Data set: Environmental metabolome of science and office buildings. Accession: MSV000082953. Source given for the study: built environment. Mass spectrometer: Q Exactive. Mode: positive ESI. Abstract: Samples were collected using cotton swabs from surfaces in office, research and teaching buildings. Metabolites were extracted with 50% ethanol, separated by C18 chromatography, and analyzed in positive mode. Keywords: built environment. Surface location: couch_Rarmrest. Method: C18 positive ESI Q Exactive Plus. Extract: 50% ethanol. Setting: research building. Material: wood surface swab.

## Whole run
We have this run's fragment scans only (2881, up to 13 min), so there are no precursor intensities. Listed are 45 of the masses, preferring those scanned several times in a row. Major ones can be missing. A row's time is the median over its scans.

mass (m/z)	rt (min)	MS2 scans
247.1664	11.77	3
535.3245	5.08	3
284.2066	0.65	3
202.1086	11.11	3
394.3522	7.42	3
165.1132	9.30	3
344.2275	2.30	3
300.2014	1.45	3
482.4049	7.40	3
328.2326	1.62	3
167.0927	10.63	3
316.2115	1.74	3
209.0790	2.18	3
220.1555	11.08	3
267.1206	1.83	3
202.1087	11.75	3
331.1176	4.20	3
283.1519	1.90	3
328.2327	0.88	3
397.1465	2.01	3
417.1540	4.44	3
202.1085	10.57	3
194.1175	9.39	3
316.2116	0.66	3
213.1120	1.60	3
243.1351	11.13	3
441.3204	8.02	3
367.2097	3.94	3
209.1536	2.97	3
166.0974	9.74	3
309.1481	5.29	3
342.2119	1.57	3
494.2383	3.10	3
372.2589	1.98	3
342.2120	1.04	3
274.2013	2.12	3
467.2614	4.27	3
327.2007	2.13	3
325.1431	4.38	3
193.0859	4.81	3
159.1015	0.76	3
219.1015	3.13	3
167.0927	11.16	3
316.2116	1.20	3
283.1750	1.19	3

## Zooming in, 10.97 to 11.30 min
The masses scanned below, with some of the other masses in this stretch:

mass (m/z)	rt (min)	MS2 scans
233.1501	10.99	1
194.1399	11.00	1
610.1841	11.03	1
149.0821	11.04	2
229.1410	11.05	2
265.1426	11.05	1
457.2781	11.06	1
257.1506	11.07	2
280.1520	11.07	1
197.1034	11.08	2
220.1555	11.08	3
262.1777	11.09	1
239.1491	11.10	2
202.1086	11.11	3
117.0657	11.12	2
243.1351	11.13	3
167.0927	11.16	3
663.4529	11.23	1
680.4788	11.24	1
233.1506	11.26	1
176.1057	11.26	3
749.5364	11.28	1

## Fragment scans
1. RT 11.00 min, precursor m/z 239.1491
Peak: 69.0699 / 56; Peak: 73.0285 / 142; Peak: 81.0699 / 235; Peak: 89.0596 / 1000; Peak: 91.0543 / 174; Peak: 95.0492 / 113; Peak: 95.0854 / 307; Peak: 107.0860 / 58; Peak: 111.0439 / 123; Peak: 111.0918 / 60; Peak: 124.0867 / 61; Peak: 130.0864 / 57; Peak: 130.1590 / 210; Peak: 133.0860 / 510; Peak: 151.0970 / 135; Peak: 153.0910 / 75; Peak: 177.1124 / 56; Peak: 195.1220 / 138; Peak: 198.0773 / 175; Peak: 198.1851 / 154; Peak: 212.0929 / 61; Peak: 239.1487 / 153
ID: Tentatively pentaethylene glycol, OCCOCCOCCOCCOCCO or a related isomer (C10H22O6, [M+H]+). A better scan would help confirm this.
Candidates for C10H22O6 [M+H]+, with the chance of each:
pentaethylene glycol, OCCOCCOCCOCCOCCO, p=0.42
other, p=0.58
Peak assignments:
69.0699 = C5H9+
73.0285 = C3H5O2+
81.0699 = C6H9+
89.0596 = C4H9O2+
91.0543 = C7H7+
95.0492 = C6H7O+
95.0854 = C7H11+
107.0860 = C8H11+
111.0439 = C6H7O2+
133.0860 = C6H13O3+
151.0970 = C6H15O4+ (C4H8O2 lost)
153.0910 = C9H13O2+
177.1124 = C8H17O4+ (C2H6O2 lost)
195.1220 = C8H19O5+ (C2H4O lost)
239.1487 = C10H23O6+ precursor

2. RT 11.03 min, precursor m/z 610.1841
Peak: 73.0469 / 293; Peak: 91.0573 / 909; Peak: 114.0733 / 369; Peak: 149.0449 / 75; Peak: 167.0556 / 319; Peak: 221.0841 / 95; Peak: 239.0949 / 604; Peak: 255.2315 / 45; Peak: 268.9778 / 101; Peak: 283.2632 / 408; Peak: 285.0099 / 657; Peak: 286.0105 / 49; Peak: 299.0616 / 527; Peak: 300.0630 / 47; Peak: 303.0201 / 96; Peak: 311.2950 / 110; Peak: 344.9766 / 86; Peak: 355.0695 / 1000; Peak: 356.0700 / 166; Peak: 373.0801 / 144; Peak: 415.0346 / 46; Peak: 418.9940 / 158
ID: Likely siloxane background ion.

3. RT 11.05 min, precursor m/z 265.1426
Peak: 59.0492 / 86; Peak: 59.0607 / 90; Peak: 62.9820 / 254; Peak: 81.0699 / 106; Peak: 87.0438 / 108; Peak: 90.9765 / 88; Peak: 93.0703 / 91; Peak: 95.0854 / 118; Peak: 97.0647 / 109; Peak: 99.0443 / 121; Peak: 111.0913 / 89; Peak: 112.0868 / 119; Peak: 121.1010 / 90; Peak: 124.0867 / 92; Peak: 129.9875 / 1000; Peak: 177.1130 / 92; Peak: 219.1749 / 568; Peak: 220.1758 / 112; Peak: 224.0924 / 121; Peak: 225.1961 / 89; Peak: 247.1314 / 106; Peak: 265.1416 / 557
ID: Precursor loses H2O to 247.1314. Low-mass fragments fit 124.0867 C6H10N3+, 121.1010 C9H13+, 112.0868 C5H10N3+, 111.0913 C6H11N2+, 99.0443 C5H7O2+, 97.0647 C6H9O+, 95.0854 C7H11+, 93.0703 C7H9+, 87.0438 C4H7O2+, 81.0699 C6H9+, 59.0607 C2H7N2+, 59.0492 C3H7O+.

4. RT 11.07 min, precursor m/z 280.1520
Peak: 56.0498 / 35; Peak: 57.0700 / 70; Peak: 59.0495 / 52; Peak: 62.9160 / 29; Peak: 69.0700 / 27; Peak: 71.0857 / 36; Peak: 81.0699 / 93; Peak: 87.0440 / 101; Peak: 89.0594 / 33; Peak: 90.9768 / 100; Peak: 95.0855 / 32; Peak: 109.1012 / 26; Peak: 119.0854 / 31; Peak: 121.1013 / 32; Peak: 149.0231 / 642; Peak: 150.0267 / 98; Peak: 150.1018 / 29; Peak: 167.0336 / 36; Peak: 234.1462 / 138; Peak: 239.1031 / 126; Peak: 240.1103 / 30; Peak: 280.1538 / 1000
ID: Precursor loses CH2O2 to 234.1462. Low-mass fragments fit 95.0855 C7H11+, 89.0594 C4H9O2+, 87.0440 C4H7O2+, 81.0699 C6H9+, 71.0857 C5H11+, 59.0495 C3H7O+, 57.0700 C4H9+, 56.0498 C3H6N+.

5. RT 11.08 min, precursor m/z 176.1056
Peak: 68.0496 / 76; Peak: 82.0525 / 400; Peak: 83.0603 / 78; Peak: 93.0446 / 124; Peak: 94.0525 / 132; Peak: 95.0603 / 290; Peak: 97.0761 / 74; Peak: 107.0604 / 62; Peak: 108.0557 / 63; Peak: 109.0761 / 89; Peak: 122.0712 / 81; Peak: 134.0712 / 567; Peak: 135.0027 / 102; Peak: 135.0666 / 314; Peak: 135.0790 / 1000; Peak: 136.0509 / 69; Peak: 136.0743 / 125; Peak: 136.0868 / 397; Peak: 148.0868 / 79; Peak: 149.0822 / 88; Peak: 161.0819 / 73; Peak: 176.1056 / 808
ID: Low-mass fragments fit 161.0819 C8H9N4+, 149.0822 C7H9N4+, 148.0868 C8H10N3+, 136.0868 C7H10N3+, 135.0666 C6H7N4+, 134.0712 C7H8N3+, 122.0712 C6H8N3+, 109.0761 C6H9N2+, 108.0557 C5H6N3+, 107.0604 C6H7N2+, 68.0496 C4H6N+.

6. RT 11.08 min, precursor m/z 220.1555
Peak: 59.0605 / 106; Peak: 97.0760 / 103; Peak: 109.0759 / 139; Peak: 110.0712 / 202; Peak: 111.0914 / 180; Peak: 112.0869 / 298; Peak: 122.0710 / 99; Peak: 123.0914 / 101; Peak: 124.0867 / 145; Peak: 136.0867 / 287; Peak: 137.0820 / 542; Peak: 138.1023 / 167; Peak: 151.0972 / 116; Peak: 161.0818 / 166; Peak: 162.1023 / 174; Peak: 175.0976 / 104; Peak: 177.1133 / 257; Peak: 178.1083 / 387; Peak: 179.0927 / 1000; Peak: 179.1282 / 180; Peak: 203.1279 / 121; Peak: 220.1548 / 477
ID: Tentative composition C11H18N5+.
Peak assignments:
59.0605 = C2H7N2+
97.0760 = C5H9N2+
109.0759 = C6H9N2+
110.0712 = C5H8N3+
111.0914 = C6H11N2+
112.0869 = C5H10N3+
122.0710 = C6H8N3+ (C5H10N2 lost)
123.0914 = C7H11N2+ (C4H7N3 lost)
124.0867 = C6H10N3+ (C5H8N2 lost)
136.0867 = C7H10N3+ (C4H8N2 lost)
137.0820 = C6H9N4+ (C5H9N lost)
138.1023 = C7H12N3+ (C4H6N2 lost)
151.0972 = C7H11N4+ (C4H7N lost)
161.0818 = C8H9N4+ (C3H9N lost)
162.1023 = C9H12N3+ (C2H6N2 lost)
175.0976 = C9H11N4+ (C2H7N lost)
178.1083 = C8H12N5+ (C3H6 lost)
179.1282 = C9H15N4+ (C2H3N lost)
220.1548 = C11H18N5+ precursor

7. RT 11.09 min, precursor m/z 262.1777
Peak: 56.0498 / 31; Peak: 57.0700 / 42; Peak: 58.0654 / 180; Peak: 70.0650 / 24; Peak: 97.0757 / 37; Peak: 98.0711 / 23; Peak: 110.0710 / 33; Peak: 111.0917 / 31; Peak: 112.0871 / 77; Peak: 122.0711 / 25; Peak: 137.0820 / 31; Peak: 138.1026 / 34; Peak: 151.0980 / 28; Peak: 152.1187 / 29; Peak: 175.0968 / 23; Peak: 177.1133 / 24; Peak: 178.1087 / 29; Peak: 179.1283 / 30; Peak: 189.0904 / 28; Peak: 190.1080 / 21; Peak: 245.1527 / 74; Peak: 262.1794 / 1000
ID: Low-mass fragments fit 151.0980 C7H11N4+, 137.0820 C6H9N4+, 112.0871 C5H10N3+, 111.0917 C6H11N2+, 98.0711 C4H8N3+, 97.0757 C5H9N2+, 70.0650 C4H8N+, 58.0654 C3H8N+, 57.0700 C4H9+, 56.0498 C3H6N+.

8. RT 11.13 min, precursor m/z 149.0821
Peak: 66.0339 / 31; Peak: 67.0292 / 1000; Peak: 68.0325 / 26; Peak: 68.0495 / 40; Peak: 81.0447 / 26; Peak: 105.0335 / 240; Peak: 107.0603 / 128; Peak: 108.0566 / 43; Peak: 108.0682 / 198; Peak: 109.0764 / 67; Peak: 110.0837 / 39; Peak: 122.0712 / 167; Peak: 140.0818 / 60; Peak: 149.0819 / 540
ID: C7H9N4+; most likely C7H8N4 as [M+H]+. No structure assigned.
Candidates for C7H8N4 [M+H]+, with the chance of each:
(4,6-Dimethylpyrimidin-2-yl)cyanamide, Cc1cc(C)nc(NC#N)n1, p=0.09
(2,6-dimethylpyrimidin-4-yl)cyanamide, Cc1cc(NC#N)nc(C)n1, p=0.09
5,7-dimethyl-[1,2,4]triazolo[1,5-a]pyrimidine, Cc1cc(C)n2ncnc2n1, p=0.06
other, p=0.76
Peak assignments:
67.0292 = C3H3N2+ (C4H6N2 lost)
107.0603 = C6H7N2+ (CH2N2 lost)
108.0682 = C6H8N2+•
109.0764 = C6H9N2+ (CN2 lost)
122.0712 = C6H8N3+ (HCN lost)
149.0819 = C7H9N4+ precursor

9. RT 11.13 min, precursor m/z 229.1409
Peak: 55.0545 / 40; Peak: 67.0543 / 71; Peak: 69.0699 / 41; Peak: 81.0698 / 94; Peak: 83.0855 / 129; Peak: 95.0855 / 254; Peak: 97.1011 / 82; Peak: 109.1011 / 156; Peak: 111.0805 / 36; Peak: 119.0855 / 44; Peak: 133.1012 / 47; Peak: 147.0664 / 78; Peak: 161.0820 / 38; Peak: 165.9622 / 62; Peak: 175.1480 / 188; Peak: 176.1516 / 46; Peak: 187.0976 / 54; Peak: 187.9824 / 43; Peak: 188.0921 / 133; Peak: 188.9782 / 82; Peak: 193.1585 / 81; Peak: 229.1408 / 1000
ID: No confident match or formula.

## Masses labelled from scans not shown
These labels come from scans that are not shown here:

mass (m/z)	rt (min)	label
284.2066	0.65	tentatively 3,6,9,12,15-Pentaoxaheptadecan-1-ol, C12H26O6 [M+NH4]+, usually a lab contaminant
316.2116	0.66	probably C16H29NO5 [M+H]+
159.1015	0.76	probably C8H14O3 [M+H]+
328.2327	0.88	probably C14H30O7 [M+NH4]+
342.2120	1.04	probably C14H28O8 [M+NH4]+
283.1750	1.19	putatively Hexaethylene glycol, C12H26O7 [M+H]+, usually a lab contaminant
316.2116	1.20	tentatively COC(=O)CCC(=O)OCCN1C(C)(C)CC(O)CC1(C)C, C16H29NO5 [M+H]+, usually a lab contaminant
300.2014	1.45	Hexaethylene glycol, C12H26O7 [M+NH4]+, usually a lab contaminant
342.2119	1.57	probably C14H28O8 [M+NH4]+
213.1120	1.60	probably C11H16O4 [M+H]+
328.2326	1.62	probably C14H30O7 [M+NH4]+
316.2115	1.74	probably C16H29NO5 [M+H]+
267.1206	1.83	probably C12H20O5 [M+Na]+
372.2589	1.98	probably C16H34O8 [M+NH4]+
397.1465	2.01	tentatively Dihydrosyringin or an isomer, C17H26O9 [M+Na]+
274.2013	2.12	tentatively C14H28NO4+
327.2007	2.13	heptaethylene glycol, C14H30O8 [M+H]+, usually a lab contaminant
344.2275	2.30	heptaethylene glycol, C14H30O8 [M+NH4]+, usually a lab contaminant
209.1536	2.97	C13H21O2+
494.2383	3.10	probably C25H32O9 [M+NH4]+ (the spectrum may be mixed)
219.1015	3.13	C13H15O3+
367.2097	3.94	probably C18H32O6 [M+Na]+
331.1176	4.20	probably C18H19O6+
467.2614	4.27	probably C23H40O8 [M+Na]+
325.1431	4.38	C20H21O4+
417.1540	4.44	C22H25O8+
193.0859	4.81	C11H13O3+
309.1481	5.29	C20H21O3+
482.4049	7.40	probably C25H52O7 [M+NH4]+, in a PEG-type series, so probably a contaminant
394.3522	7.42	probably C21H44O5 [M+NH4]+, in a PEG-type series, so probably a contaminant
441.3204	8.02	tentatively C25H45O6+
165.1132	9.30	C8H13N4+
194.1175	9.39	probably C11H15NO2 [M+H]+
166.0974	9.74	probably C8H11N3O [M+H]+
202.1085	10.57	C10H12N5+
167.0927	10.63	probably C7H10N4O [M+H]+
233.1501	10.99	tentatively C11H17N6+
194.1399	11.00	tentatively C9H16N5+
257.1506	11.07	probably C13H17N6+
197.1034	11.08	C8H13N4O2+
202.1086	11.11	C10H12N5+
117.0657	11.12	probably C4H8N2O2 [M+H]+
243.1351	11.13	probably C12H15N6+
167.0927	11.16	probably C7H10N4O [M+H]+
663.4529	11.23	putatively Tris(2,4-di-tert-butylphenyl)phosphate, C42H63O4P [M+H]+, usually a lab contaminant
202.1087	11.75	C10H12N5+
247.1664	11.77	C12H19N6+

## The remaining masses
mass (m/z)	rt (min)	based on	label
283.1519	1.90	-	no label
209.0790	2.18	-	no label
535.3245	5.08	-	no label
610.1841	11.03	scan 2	probably a siloxane background ion
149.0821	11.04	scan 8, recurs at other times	probably C7H8N4 [M+H]+ (perhaps background, or a peak's tail)
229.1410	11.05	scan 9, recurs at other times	no label (perhaps background, or a peak's tail)
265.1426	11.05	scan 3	no label
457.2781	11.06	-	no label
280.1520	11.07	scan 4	no label
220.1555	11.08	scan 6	tentatively C11H18N5+
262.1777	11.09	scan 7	no label
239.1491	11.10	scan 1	tentatively pentaethylene glycol or an isomer, C10H22O6 [M+H]+, usually a lab contaminant
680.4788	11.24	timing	probably [M+NH4]+ of the molecule that gives 663.4529 (putatively Tris(2,4-di-tert-butylphenyl)phosphate), usually a lab contaminant
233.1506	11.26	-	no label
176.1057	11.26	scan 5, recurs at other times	no label (perhaps background, or a peak's tail)
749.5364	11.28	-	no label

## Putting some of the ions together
- At 11.23 min, 2 masses probably come from one molecule, putatively Tris(2,4-di-tert-butylphenyl)phosphate (C42H63O4P), usually a lab contaminant: 663.4529 [M+H]+ and 680.4788 [M+NH4]+.